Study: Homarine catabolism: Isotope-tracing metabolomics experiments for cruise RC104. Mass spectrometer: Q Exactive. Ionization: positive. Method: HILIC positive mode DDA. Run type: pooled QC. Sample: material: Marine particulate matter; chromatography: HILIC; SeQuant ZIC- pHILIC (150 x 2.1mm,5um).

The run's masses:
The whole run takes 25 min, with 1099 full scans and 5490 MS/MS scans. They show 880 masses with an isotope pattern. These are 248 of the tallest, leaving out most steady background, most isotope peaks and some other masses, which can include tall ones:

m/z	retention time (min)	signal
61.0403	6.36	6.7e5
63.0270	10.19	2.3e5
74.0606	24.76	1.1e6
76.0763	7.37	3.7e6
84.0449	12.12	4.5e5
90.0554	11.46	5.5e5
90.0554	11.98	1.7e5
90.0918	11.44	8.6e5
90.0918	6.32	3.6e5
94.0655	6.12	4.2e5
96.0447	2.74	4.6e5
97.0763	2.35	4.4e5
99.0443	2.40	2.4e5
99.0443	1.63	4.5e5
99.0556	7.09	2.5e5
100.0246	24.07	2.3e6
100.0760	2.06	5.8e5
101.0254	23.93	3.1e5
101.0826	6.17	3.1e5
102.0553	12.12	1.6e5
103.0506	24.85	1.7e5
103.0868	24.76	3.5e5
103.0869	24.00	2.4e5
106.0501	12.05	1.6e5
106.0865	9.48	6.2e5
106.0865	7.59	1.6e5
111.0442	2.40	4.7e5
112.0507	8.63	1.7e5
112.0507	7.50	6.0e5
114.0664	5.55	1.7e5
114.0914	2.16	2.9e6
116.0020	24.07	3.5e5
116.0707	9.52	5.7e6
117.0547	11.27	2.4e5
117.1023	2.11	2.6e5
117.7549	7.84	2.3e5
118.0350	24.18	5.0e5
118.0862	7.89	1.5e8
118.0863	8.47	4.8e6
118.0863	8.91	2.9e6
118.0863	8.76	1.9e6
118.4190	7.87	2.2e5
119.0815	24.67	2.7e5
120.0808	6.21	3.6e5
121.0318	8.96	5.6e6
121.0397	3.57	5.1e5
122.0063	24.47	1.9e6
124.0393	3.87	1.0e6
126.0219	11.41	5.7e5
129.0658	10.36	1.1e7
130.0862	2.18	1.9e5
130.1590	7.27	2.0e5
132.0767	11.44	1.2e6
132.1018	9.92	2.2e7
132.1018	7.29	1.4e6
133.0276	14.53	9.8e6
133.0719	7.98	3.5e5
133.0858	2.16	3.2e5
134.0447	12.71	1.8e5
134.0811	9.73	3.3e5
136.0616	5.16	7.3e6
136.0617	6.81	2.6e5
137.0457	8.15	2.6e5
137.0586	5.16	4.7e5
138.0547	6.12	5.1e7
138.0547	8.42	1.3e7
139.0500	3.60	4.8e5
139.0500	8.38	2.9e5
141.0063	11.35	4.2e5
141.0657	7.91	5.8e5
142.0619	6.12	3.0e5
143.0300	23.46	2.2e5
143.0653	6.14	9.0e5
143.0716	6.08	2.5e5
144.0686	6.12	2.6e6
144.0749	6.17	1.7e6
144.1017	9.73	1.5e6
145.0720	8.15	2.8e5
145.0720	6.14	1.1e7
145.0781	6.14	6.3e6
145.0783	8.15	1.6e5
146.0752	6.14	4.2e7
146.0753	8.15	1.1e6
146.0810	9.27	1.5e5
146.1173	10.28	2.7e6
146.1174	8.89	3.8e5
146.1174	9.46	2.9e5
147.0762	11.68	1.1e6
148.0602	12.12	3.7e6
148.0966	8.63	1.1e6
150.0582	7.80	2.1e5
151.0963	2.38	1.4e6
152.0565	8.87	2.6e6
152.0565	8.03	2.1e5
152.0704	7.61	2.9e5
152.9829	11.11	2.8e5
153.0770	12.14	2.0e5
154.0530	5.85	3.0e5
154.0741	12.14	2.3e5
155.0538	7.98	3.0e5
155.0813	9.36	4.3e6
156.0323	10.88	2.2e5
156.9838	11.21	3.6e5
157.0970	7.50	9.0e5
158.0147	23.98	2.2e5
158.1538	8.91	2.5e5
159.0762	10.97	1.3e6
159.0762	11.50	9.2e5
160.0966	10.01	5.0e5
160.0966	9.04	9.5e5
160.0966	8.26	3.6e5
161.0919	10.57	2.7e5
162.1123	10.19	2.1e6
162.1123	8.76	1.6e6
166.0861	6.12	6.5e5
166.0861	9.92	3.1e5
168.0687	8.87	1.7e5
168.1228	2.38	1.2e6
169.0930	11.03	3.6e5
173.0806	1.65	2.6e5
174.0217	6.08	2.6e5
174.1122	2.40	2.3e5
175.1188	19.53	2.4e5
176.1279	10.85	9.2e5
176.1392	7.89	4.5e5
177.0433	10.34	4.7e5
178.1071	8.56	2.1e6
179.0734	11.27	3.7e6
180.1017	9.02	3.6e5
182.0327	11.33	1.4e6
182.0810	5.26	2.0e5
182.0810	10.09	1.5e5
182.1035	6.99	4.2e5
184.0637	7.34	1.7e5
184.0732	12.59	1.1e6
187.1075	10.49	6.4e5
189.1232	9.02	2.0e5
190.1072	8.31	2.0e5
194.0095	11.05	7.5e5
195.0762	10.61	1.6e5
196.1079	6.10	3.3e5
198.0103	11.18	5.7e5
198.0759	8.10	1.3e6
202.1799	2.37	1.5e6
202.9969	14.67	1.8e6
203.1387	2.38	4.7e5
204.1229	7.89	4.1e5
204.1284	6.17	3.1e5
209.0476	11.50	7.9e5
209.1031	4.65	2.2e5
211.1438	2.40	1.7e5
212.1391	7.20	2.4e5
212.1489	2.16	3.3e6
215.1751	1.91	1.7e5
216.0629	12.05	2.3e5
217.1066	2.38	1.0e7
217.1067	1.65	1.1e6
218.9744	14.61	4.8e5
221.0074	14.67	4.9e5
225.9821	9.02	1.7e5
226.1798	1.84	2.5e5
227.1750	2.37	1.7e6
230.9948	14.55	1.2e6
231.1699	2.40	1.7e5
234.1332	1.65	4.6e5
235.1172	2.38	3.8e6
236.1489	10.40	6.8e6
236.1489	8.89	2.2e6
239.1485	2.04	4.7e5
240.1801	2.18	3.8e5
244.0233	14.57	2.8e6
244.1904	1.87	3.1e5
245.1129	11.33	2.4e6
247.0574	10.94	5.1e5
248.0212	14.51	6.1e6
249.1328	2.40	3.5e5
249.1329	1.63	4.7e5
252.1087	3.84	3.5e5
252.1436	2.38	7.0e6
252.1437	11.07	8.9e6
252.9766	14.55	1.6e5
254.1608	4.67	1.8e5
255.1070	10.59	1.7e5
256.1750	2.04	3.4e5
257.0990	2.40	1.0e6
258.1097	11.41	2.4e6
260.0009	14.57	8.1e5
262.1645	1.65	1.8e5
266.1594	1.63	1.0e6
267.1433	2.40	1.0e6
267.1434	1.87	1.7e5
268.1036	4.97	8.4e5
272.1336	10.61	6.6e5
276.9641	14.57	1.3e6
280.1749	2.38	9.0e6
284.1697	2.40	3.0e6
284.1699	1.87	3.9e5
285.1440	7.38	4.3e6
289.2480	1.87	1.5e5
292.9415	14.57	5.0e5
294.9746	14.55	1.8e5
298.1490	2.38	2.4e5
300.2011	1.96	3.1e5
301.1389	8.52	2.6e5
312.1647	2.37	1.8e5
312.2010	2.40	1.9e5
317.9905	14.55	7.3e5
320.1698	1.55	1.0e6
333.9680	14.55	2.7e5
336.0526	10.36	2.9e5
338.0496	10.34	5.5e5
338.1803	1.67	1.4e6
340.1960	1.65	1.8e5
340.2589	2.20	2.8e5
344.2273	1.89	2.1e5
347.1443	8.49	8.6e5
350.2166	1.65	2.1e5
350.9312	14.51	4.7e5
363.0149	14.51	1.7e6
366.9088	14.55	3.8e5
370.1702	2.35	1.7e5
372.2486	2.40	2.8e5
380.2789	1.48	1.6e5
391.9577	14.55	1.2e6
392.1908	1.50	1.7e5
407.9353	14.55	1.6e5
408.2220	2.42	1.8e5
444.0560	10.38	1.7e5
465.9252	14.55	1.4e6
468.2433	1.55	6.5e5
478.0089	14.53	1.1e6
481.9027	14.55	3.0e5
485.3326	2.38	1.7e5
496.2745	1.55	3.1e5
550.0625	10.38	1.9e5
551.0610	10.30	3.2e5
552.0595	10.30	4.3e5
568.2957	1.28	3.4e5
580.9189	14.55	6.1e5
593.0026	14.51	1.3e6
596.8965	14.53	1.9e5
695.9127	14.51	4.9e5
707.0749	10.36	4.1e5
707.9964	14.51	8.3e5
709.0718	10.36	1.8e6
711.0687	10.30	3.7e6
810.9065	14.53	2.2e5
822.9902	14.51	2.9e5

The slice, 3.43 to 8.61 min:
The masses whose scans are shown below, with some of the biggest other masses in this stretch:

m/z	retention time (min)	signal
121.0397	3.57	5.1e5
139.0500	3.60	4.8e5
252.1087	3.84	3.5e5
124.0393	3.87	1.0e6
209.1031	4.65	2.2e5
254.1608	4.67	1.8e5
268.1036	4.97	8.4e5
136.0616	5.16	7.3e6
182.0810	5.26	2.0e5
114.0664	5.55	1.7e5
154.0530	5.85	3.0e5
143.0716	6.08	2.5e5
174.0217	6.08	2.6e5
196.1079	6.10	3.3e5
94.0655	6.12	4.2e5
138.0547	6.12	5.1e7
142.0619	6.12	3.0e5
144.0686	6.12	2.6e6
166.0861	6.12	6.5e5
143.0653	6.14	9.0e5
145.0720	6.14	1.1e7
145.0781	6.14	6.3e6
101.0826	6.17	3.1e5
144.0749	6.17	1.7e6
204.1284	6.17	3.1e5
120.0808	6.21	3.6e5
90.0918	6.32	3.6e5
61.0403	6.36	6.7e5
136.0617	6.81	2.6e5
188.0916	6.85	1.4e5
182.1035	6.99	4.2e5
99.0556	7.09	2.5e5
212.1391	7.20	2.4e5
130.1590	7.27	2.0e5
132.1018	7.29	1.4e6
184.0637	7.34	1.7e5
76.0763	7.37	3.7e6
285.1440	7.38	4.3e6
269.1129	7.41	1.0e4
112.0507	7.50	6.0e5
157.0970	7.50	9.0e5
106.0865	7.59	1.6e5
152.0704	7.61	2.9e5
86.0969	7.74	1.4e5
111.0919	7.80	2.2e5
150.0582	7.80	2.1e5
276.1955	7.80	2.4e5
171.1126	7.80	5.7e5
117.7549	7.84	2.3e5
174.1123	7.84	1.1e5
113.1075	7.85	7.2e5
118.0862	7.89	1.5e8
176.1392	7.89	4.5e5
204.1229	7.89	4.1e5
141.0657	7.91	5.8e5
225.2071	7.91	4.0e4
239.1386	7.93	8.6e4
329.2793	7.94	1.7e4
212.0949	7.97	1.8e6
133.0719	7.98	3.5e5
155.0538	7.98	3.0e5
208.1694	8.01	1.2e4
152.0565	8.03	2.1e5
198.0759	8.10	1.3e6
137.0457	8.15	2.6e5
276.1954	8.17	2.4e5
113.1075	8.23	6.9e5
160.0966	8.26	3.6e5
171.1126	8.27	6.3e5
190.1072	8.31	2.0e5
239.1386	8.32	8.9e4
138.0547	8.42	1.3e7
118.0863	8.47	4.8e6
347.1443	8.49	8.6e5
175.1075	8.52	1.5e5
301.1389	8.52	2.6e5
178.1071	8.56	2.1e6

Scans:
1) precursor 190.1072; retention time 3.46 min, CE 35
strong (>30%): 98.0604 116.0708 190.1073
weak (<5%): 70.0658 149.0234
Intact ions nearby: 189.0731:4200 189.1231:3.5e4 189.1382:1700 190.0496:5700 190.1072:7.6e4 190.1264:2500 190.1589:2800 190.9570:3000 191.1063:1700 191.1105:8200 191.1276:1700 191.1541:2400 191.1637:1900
Ion formula C8H16NO4+; adduct and structure open. Class: Carboxylic acids and derivatives.
Peak assignments: m/z 190.1073 C8H16NO4+ precursor; m/z 116.0708 C5H10NO2+ (loss of C3H6O2); m/z 98.0604 C5H8NO+ (loss of C3H8O3)

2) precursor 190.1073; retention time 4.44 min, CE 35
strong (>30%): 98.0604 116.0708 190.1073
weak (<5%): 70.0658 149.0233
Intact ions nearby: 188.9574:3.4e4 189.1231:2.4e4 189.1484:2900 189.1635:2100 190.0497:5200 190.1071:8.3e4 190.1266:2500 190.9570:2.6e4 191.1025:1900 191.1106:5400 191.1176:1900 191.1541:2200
Ion formula C8H16NO4+; adduct and structure open.
Peak assignments: m/z 190.1073 C8H16NO4+ precursor; m/z 116.0708 C5H10NO2+ (loss of C3H6O2); m/z 98.0604 C5H8NO+ (loss of C3H8O3); m/z 70.0658 C4H8N+

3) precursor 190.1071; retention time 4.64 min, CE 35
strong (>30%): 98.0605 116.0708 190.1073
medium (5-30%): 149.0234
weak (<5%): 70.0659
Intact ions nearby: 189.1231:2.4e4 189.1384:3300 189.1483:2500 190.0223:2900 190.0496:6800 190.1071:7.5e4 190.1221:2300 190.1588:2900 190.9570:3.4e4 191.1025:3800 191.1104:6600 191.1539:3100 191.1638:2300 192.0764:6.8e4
Ion formula C8H16NO4+; adduct and structure open.
Peak assignments: m/z 190.1073 C8H16NO4+ precursor; m/z 116.0708 C5H10NO2+ (loss of C3H6O2); m/z 98.0605 C5H8NO+ (loss of C3H8O3); m/z 70.0659 C4H8N+

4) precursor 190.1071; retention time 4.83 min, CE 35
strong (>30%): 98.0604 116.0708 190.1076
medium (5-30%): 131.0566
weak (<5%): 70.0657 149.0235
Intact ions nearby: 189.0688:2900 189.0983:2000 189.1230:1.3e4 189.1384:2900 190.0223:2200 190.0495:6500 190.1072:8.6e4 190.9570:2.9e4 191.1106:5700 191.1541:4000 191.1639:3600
Ion formula C8H16NO4+; adduct and structure open. Class: Carboxylic acids and derivatives.
Peak assignments: m/z 190.1076 C8H16NO4+ precursor; m/z 116.0708 C5H10NO2+ (loss of C3H6O2); m/z 98.0604 C5H8NO+ (loss of C3H8O3); m/z 70.0657 C4H8N+

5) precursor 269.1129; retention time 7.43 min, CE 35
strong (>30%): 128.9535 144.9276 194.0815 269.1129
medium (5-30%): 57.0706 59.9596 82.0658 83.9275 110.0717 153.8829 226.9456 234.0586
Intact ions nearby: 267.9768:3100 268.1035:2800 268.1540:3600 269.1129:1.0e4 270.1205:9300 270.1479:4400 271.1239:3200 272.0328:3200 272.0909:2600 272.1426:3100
Best ion formula, uncertain: C12H17N2O5+. Much of the strong signal is not assigned to this ion.

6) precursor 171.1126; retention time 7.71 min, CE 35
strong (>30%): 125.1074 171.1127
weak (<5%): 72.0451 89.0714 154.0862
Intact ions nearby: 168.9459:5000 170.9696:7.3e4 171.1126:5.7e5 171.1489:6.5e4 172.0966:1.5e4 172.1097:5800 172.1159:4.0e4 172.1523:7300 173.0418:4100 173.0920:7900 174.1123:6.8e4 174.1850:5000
C8H15N2O2+; most likely C8H14N2O2 as [M+H]+. No structure assigned. Class: Carboxylic acids and derivatives.
Peak assignments: m/z 171.1127 C8H15N2O2+ precursor; m/z 154.0862 C8H12NO2+ (loss of NH3); m/z 125.1074 C7H13N2+ (loss of CH2O2); m/z 89.0714 C3H9N2O+ (loss of C5H6O); m/z 72.0451 C3H6NO+ (loss of C5H9NO)

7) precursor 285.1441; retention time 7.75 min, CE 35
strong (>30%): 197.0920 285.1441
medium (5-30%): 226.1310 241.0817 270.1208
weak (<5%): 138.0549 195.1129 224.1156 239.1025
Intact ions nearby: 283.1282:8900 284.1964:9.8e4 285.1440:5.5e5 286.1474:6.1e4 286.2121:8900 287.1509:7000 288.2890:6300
Level 2: Palythene | C13H20N2O5 | [M+H]+ | CC=CNC1=C(OC)C(=NCC(=O)O)CC(O)(CO)C1 Could also be CCC=NC1=C(OC)C(=NCC(=O)O)CC(O)(CO)C1.
Peak assignments: m/z 285.1441 C13H21N2O5+ precursor; m/z 270.1208 C12H18N2O5+•; m/z 241.0817 C10H13N2O5+ (loss of C3H8); m/z 239.1025 C11H15N2O4+ (loss of C2H6O); m/z 226.1310 C11H18N2O3+•; m/z 197.0920 C9H13N2O3+ (loss of C4H8O2); m/z 195.1129 C10H15N2O2+ (loss of C3H6O3); m/z 138.0549 C7H8NO2+

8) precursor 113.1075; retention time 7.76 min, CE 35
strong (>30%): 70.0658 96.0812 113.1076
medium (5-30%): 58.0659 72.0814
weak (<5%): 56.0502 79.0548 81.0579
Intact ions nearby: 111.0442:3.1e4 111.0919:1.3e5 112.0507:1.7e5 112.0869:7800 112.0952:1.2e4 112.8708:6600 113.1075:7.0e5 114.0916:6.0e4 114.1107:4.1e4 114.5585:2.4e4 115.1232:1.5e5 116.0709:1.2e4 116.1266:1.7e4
Ion formula C6H13N2+; adduct and structure open.
Peak assignments: m/z 113.1076 C6H13N2+ precursor; m/z 96.0812 C6H10N+ (loss of NH3); m/z 72.0814 C4H10N+ (loss of C2H3N); m/z 70.0658 C4H8N+ (loss of C2H5N); m/z 58.0659 C3H8N+ (loss of C3H5N); m/z 56.0502 C3H6N+ (loss of C3H7N)

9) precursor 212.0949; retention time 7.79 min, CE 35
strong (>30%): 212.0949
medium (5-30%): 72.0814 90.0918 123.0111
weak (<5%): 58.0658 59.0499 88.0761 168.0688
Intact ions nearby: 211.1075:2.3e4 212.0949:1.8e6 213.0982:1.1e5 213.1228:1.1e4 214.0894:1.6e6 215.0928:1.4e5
Ion formula C7H18NO4S+; adduct and structure open.
Peak assignments: m/z 212.0949 C7H18NO4S+ precursor; m/z 168.0688 C5H14NO3S+ (loss of C2H4O); m/z 123.0111 C3H7O3S+ (loss of C4H11NO); m/z 90.0918 C4H12NO+; m/z 88.0761 C4H10NO+; m/z 72.0814 C4H10N+; m/z 59.0499 C3H7O+; m/z 58.0658 C3H8N+

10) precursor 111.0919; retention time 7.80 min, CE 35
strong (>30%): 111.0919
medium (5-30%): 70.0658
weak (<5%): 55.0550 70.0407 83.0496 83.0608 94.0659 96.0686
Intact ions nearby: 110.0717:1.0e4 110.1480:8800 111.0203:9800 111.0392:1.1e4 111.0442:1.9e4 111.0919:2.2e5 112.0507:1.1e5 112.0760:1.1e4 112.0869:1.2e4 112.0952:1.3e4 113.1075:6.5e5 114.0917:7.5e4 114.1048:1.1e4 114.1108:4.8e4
Ion formula C6H11N2+; adduct and structure open.
Peak assignments: m/z 111.0919 C6H11N2+ precursor; m/z 94.0659 C6H8N+ (loss of NH3); m/z 83.0608 C4H7N2+ (loss of C2H4); m/z 70.0658 C4H8N+ (loss of C2H3N); m/z 55.0550 C4H7+ (loss of C2H4N2)

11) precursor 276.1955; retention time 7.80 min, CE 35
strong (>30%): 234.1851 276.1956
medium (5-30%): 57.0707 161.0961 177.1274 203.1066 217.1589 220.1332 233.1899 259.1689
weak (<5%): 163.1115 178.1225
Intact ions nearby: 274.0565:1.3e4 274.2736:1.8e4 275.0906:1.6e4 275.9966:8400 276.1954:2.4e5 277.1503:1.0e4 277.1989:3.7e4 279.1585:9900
Ion formula C17H26NO2+; adduct and structure open.
Peak assignments: m/z 276.1956 C17H26NO2+ precursor; m/z 259.1689 C17H23O2+ (loss of NH3); m/z 234.1851 C15H24NO+ (loss of C2H2O); m/z 233.1899 C16H25O+ (loss of HNCO); m/z 220.1332 C13H18NO2+ (loss of C4H8); m/z 217.1589 C15H21O+ (loss of C2H5NO); m/z 203.1066 C13H15O2+ (loss of C4H11N); m/z 177.1274 C12H17O+ (loss of C5H9NO); m/z 161.0961 C11H13O+; m/z 57.0707 C4H9+
Chance of each structure for C17H25NO2 [M+H]+: CC(C)(C)c1cc(C2CC(=O)N2)cc(C(C)(C)C)c1O (in silico) 0.10; 3-(3,5-ditert-butyl-2-hydroxyphenyl)prop-2-enamide, CC(C)(C)c1cc(C=CC(N)=O)c(O)c(C(C)(C)C)c1 0.03; none of these 0.87

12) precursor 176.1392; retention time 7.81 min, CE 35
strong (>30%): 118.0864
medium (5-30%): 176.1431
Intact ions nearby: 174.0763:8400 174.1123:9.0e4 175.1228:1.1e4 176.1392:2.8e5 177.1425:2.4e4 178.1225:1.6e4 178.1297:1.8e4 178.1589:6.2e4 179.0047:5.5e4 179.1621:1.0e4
Best ion formula, uncertain: C7H18N3O2+.
Peak assignments: m/z 118.0864 C5H12NO2+ (loss of C2H6N2)
Chance of each structure for C7H17N3O2 [M+H]+: 3-[bis(2-hydroxyethyl)amino]propanimidamide, N=C(N)CCN(CCO)CCO 0.18; none of these 0.82

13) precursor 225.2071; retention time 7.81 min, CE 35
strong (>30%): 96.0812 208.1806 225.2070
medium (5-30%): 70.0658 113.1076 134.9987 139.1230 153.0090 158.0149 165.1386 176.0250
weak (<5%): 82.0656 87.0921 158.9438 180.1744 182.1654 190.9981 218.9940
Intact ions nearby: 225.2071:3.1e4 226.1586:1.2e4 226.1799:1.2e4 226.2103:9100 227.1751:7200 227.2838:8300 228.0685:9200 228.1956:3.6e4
C12H25N4+; most likely C12H24N4 as [M+H]+. No structure assigned.
Peak assignments: m/z 225.2070 C12H25N4+ precursor; m/z 208.1806 C12H22N3+ (loss of NH3); m/z 182.1654 C10H20N3+ (loss of C2H5N); m/z 165.1386 C10H17N2+ (loss of C2H8N2); m/z 139.1230 C8H15N2+ (loss of C4H10N2); m/z 113.1076 C6H13N2+; m/z 96.0812 C6H10N+; m/z 87.0921 C4H11N2+; m/z 82.0656 C5H8N+; m/z 70.0658 C4H8N+
Chance of each structure for C12H24N4 [M+H]+: CC1CC2NC(C)NC3NC(C)CC(N1)C23 0.14; 5,12-dimethyl-1,4,8,11-tetrazacyclotetradeca-4,11-diene, CC1=NCCNCCC(C)=NCCNCC1 0.10; CC1CC2NC(C)CC3NC(C)CC(N1)N32 0.04; none of these 0.72

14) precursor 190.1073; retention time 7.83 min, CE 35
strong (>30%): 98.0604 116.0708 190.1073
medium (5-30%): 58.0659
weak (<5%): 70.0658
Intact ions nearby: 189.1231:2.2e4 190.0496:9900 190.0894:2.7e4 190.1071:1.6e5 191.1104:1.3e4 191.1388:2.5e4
Ion formula C8H16NO4+; adduct and structure open. Class: Carboxylic acids and derivatives.
Peak assignments: m/z 190.1073 C8H16NO4+ precursor; m/z 116.0708 C5H10NO2+ (loss of C3H6O2); m/z 98.0604 C5H8NO+ (loss of C3H8O3); m/z 58.0659 C3H8N+

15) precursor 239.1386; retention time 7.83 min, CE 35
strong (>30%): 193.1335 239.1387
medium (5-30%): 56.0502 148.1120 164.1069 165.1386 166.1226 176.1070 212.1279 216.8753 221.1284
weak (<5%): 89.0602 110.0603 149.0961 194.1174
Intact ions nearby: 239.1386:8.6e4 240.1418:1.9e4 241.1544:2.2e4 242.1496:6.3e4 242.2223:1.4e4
Ion formula C12H19N2O3+; adduct and structure open. Class: Carboxylic acids and derivatives.
Peak assignments: m/z 239.1387 C12H19N2O3+ precursor; m/z 221.1284 C12H17N2O2+ (loss of H2O); m/z 212.1279 C11H18NO3+ (loss of HCN); m/z 194.1174 C11H16NO2+ (loss of CH3NO); m/z 193.1335 C11H17N2O+ (loss of CH2O2); m/z 176.1070 C11H14NO+ (loss of CH5NO2); m/z 166.1226 C10H16NO+ (loss of C2H3NO2); m/z 165.1386 C10H17N2+ (loss of C2H2O3); m/z 164.1069 C10H14NO+ (loss of C2H5NO2); m/z 148.1120 C10H14N+ (loss of C2H5NO3); m/z 110.0603 C6H8NO+; m/z 56.0502 C3H6N+
Chance of each structure for C12H18N2O3 [M+H]+: O=C(O)C1C2CNCC(C2)C2CCCC(=O)N21 0.04; 2-amino-6-(2-formyl-5-methylpyrrol-1-yl)hexanoic acid, Cc1ccc(C=O)n1CCCCC(N)C(=O)O (in silico) 0.04; O=C(O)C1CC2(CN1)CC1(CCCC1)NC2=O 0.03; none of these 0.89

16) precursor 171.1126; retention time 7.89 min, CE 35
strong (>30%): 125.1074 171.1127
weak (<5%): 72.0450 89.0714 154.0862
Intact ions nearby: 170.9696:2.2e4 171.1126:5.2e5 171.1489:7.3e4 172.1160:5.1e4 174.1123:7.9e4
C8H15N2O2+; most likely C8H14N2O2 as [M+H]+. No structure assigned. Class: Carboxylic acids and derivatives.
Peak assignments: m/z 171.1127 C8H15N2O2+ precursor; m/z 125.1074 C7H13N2+ (loss of CH2O2); m/z 89.0714 C3H9N2O+ (loss of C5H6O); m/z 72.0450 C3H6NO+ (loss of C5H9NO)

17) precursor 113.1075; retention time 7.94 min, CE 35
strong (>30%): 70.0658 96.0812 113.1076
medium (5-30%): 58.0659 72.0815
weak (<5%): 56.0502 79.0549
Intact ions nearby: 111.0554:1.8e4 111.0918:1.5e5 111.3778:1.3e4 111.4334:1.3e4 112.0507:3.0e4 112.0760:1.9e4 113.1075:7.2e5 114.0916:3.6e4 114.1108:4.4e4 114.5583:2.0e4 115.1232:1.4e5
Ion formula C6H13N2+; adduct and structure open.
Peak assignments: m/z 113.1076 C6H13N2+ precursor; m/z 96.0812 C6H10N+ (loss of NH3); m/z 72.0815 C4H10N+ (loss of C2H3N); m/z 70.0658 C4H8N+ (loss of C2H5N); m/z 58.0659 C3H8N+ (loss of C3H5N); m/z 56.0502 C3H6N+ (loss of C3H7N)

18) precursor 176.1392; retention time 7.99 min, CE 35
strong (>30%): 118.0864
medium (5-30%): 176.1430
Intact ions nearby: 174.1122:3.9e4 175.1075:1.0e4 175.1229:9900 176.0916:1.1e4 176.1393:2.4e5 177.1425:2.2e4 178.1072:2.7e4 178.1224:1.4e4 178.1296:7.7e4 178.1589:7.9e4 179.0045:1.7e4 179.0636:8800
Ion formula C7H18N3O2+; adduct and structure open.
Peak assignments: m/z 118.0864 C5H12NO2+ (loss of C2H6N2)
Chance of each structure: 3-[bis(2-hydroxyethyl)amino]propanimidamide, N=C(N)CCN(CCO)CCO as [M+H]+ 0.18; 3-[Bis(2-hydroxyethyl)amino]propanenitrile, N#CCCN(CCO)CCO as [M+NH4]+ 0.04; none of these 0.78

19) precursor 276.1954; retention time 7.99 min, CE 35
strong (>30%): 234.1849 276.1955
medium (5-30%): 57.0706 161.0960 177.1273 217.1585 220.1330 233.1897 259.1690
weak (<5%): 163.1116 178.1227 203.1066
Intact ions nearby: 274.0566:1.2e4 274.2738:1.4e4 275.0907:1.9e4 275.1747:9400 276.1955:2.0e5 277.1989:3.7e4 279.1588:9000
Ion formula C17H26NO2+; adduct and structure open.
Peak assignments: m/z 276.1955 C17H26NO2+ precursor; m/z 259.1690 C17H23O2+ (loss of NH3); m/z 234.1849 C15H24NO+ (loss of C2H2O); m/z 233.1897 C16H25O+ (loss of HNCO); m/z 220.1330 C13H18NO2+ (loss of C4H8); m/z 217.1585 C15H21O+ (loss of C2H5NO); m/z 203.1066 C13H15O2+ (loss of C4H11N); m/z 177.1273 C12H17O+ (loss of C5H9NO); m/z 161.0960 C11H13O+; m/z 57.0706 C4H9+

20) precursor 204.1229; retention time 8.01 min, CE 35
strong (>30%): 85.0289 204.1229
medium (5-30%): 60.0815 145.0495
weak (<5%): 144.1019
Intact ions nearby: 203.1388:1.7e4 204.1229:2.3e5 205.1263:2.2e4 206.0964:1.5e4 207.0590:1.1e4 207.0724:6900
Ion formula C9H18NO4+; adduct and structure open. Class: Carboxylic acids and derivatives.
Peak assignments: m/z 204.1229 C9H18NO4+ precursor; m/z 145.0495 C6H9O4+ (loss of C3H9N); m/z 85.0289 C4H5O2+; m/z 60.0815 C3H10N+

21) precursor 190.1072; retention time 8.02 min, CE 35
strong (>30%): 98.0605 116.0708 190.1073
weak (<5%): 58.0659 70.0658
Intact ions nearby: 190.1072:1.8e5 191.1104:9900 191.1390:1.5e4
Ion formula C8H16NO4+; adduct and structure open.
Peak assignments: m/z 190.1073 C8H16NO4+ precursor; m/z 116.0708 C5H10NO2+ (loss of C3H6O2); m/z 98.0605 C5H8NO+ (loss of C3H8O3); m/z 70.0658 C4H8N+

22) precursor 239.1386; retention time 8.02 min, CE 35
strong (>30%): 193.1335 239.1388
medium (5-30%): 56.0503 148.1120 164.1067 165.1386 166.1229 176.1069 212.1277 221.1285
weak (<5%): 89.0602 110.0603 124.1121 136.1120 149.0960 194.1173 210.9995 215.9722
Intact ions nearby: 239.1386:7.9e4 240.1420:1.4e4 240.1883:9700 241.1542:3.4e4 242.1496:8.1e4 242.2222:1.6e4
Ion formula C12H19N2O3+; adduct and structure open.
Peak assignments: m/z 239.1388 C12H19N2O3+ precursor; m/z 221.1285 C12H17N2O2+ (loss of H2O); m/z 212.1277 C11H18NO3+ (loss of HCN); m/z 194.1173 C11H16NO2+ (loss of CH3NO); m/z 193.1335 C11H17N2O+ (loss of CH2O2); m/z 176.1069 C11H14NO+ (loss of CH5NO2); m/z 166.1229 C10H16NO+ (loss of C2H3NO2); m/z 165.1386 C10H17N2+ (loss of C2H2O3); m/z 164.1067 C10H14NO+ (loss of C2H5NO2); m/z 148.1120 C10H14N+ (loss of C2H5NO3); m/z 110.0603 C6H8NO+; m/z 56.0503 C3H6N+
Chance of each structure for C12H18N2O3 [M+H]+: O=C(O)C1C2CNCC(C2)C2CCCC(=O)N21 0.04; 2-amino-6-(2-formyl-5-methylpyrrol-1-yl)hexanoic acid, Cc1ccc(C=O)n1CCCCC(N)C(=O)O (in silico) 0.04; O=C(O)C1CC2(CN1)CC1(CCCC1)NC2=O 0.03; none of these 0.89

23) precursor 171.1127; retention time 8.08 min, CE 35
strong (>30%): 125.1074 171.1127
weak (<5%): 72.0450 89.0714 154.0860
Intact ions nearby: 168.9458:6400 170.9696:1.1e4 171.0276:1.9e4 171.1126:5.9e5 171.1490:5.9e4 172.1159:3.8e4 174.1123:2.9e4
C8H15N2O2+; most likely C8H14N2O2 as [M+H]+. No structure assigned. Class: Carboxylic acids and derivatives.
Peak assignments: m/z 171.1127 C8H15N2O2+ precursor; m/z 154.0860 C8H12NO2+ (loss of NH3); m/z 125.1074 C7H13N2+ (loss of CH2O2); m/z 89.0714 C3H9N2O+ (loss of C5H6O)

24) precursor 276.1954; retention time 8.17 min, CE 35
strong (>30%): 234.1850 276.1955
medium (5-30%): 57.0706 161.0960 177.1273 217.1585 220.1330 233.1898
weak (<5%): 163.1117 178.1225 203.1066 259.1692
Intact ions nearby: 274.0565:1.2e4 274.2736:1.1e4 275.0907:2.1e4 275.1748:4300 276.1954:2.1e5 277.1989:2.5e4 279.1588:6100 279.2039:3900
Ion formula C17H26NO2+; adduct and structure open.
Peak assignments: m/z 276.1955 C17H26NO2+ precursor; m/z 259.1692 C17H23O2+ (loss of NH3); m/z 234.1850 C15H24NO+ (loss of C2H2O); m/z 233.1898 C16H25O+ (loss of HNCO); m/z 220.1330 C13H18NO2+ (loss of C4H8); m/z 217.1585 C15H21O+ (loss of C2H5NO); m/z 203.1066 C13H15O2+ (loss of C4H11N); m/z 177.1273 C12H17O+ (loss of C5H9NO); m/z 161.0960 C11H13O+; m/z 57.0706 C4H9+

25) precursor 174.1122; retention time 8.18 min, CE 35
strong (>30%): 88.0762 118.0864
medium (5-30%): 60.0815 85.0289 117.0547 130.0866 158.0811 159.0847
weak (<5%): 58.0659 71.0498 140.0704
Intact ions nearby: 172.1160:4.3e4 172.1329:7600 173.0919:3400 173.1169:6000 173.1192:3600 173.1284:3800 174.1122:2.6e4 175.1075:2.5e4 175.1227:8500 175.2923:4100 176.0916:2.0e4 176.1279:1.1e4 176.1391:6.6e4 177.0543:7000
Ion formula C8H16NO3+; adduct and structure open.
Peak assignments: m/z 158.0811 C7H12NO3+ (loss of CH4); m/z 140.0704 C7H10NO2+; m/z 130.0866 C6H12NO2+ (loss of C2H4O); m/z 118.0864 C5H12NO2+ (loss of C3H4O); m/z 117.0547 C5H9O3+ (loss of C3H7N); m/z 88.0762 C4H10NO+ (loss of C4H6O2); m/z 85.0289 C4H5O2+ (loss of C4H11NO); m/z 60.0815 C3H10N+; m/z 58.0659 C3H8N+

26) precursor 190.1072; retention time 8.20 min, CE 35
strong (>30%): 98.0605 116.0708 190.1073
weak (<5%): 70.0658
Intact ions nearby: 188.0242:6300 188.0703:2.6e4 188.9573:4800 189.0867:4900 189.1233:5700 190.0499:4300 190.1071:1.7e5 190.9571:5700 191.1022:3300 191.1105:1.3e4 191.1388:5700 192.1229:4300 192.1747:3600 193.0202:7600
Ion formula C8H16NO4+; adduct and structure open. Class: Carboxylic acids and derivatives.
Peak assignments: m/z 190.1073 C8H16NO4+ precursor; m/z 116.0708 C5H10NO2+ (loss of C3H6O2); m/z 98.0605 C5H8NO+ (loss of C3H8O3); m/z 70.0658 C4H8N+

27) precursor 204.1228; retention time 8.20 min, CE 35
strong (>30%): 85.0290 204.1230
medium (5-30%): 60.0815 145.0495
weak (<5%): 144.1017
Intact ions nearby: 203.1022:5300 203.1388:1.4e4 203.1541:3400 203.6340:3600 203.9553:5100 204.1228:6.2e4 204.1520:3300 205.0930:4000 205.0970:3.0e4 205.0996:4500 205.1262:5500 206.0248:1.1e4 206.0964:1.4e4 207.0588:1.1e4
Ion formula C9H18NO4+; adduct and structure open. Class: Carboxylic acids and derivatives.
Peak assignments: m/z 204.1230 C9H18NO4+ precursor; m/z 145.0495 C6H9O4+ (loss of C3H9N); m/z 85.0290 C4H5O2+; m/z 60.0815 C3H10N+

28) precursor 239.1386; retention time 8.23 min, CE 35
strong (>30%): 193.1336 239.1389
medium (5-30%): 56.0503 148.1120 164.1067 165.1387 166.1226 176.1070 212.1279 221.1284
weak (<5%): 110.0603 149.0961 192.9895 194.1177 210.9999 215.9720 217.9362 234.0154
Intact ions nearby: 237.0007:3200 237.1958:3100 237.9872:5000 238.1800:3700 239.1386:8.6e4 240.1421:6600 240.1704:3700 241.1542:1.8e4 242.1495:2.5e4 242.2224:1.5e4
Ion formula C12H19N2O3+; adduct and structure open.
Peak assignments: m/z 239.1389 C12H19N2O3+ precursor; m/z 221.1284 C12H17N2O2+ (loss of H2O); m/z 212.1279 C11H18NO3+ (loss of HCN); m/z 194.1177 C11H16NO2+ (loss of CH3NO); m/z 193.1336 C11H17N2O+ (loss of CH2O2); m/z 176.1070 C11H14NO+ (loss of CH5NO2); m/z 166.1226 C10H16NO+ (loss of C2H3NO2); m/z 165.1387 C10H17N2+ (loss of C2H2O3); m/z 164.1067 C10H14NO+ (loss of C2H5NO2); m/z 149.0961 C10H13O+ (loss of C2H6N2O2); m/z 148.1120 C10H14N+ (loss of C2H5NO3); m/z 110.0603 C6H8NO+; m/z 56.0503 C3H6N+
Chance of each structure for C12H18N2O3 [M+H]+: O=C(O)C1C2CNCC(C2)C2CCCC(=O)N21 0.04; 2-amino-6-(2-formyl-5-methylpyrrol-1-yl)hexanoic acid, Cc1ccc(C=O)n1CCCCC(N)C(=O)O (in silico) 0.04; O=C(O)C1CC2(CN1)CC1(CCCC1)NC2=O 0.03; none of these 0.89

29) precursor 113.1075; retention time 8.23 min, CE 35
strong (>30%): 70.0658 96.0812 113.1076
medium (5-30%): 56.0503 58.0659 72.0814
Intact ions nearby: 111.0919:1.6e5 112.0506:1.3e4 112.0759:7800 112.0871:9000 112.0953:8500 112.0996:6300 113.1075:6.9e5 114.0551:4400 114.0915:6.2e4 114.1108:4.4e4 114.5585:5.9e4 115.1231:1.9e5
C6H13N2+; most likely C6H12N2 as [M+H]+. No structure assigned.
Peak assignments: m/z 113.1076 C6H13N2+ precursor; m/z 96.0812 C6H10N+ (loss of NH3); m/z 72.0814 C4H10N+ (loss of C2H3N); m/z 70.0658 C4H8N+ (loss of C2H5N); m/z 58.0659 C3H8N+ (loss of C3H5N); m/z 56.0503 C3H6N+ (loss of C3H7N)

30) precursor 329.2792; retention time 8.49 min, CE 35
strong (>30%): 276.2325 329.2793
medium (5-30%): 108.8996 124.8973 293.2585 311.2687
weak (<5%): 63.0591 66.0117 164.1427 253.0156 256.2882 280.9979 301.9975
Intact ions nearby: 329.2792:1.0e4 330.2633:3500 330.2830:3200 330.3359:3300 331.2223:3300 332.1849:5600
Best ion formula, uncertain: C18H37N2O3+. This spectrum alone may not be enough to confirm it.
Peak assignments: m/z 329.2793 C18H37N2O3+ precursor; m/z 293.2585 C18H33N2O+ (loss of 2 H2O); m/z 276.2325 C18H30NO+ (loss of 2 H2O + NH3)

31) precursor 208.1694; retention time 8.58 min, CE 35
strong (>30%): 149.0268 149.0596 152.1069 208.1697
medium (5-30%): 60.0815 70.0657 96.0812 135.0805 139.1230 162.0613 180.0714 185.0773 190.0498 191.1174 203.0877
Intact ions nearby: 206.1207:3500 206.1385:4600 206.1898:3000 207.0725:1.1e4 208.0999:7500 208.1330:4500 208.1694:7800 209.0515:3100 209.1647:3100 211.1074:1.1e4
Ion formula C13H22NO+; adduct and structure open. The spectrum may be mixed.

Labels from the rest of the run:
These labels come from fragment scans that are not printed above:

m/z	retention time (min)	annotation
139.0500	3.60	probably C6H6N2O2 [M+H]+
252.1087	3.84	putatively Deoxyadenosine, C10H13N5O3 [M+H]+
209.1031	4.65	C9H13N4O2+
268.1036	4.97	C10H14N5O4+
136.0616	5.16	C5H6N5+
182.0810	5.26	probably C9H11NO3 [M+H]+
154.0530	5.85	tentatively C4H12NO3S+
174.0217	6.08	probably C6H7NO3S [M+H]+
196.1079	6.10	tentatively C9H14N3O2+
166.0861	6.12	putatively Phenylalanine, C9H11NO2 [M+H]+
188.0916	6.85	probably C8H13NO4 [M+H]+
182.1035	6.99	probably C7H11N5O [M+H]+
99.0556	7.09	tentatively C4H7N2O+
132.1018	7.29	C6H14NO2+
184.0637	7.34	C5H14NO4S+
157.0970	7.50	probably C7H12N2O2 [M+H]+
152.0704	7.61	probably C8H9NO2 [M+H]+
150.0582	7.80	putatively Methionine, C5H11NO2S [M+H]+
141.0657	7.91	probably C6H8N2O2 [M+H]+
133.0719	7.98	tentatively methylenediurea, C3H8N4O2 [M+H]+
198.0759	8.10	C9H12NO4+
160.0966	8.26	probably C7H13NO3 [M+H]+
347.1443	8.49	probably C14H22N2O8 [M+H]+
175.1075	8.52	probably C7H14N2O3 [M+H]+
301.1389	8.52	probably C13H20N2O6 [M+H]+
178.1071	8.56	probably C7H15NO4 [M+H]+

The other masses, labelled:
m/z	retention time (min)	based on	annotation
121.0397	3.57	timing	probably [M+H-H2O]+ of the molecule that gives 139.0500 (C6H6N2O2)
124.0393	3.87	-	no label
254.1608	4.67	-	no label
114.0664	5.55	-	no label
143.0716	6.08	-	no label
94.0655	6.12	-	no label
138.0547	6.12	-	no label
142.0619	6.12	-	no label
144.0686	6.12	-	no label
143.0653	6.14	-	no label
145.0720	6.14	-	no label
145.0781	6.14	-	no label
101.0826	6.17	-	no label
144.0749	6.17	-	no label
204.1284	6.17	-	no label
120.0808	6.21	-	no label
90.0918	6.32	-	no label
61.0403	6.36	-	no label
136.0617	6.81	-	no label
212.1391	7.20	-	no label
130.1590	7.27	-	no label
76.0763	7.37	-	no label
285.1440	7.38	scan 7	putatively Palythene or an isomer, C13H20N2O5 [M+H]+
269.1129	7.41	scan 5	tentatively C12H17N2O5+ (the spectrum may be mixed)
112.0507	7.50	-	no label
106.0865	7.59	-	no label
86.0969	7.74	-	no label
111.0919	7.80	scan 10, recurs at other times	C6H11N2+ (perhaps background, or a peak's tail)
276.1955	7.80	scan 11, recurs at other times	C17H26NO2+ (perhaps background, or a peak's tail)
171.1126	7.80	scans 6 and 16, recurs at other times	probably C8H14N2O2 [M+H]+ (perhaps background, or a peak's tail)
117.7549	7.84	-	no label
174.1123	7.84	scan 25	C8H16NO3+
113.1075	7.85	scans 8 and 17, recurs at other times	C6H13N2+ (perhaps background, or a peak's tail)
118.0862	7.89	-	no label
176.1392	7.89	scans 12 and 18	tentatively C7H18N3O2+
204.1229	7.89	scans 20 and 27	C9H18NO4+
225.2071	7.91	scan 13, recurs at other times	probably C12H24N4 [M+H]+ (perhaps background, or a peak's tail)
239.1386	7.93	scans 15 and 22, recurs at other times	C12H19N2O3+ (perhaps background, or a peak's tail)
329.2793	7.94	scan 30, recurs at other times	tentatively C18H37N2O3+ (perhaps background, or a peak's tail)
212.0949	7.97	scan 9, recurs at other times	C7H18NO4S+ (perhaps background, or a peak's tail)
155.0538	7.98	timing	probably [M+Na]+ of the molecule that gives 133.0719 (tentatively methylenediurea)
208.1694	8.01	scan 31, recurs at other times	probably C13H22NO+ (the spectrum may be mixed) (perhaps background, or a peak's tail)
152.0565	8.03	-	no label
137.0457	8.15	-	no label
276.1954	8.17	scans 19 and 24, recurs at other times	C17H26NO2+ (perhaps background, or a peak's tail)
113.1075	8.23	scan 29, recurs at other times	probably C6H12N2 [M+H]+ (perhaps background, or a peak's tail)
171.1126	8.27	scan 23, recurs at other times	probably C8H14N2O2 [M+H]+ (perhaps background, or a peak's tail)
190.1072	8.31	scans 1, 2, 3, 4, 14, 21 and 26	C8H16NO4+
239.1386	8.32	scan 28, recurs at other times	C12H19N2O3+ (perhaps background, or a peak's tail)
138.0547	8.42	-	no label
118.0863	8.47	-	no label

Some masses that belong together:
- At 3.60 min, 2 masses probably come from one molecule, C6H6N2O2: 139.0500 [M+H]+ and 121.0397 [M+H-H2O]+.
- At 7.98 min, 2 masses probably come from one molecule, tentatively methylenediurea (C3H8N4O2): 133.0719 [M+H]+ and 155.0538 [M+Na]+.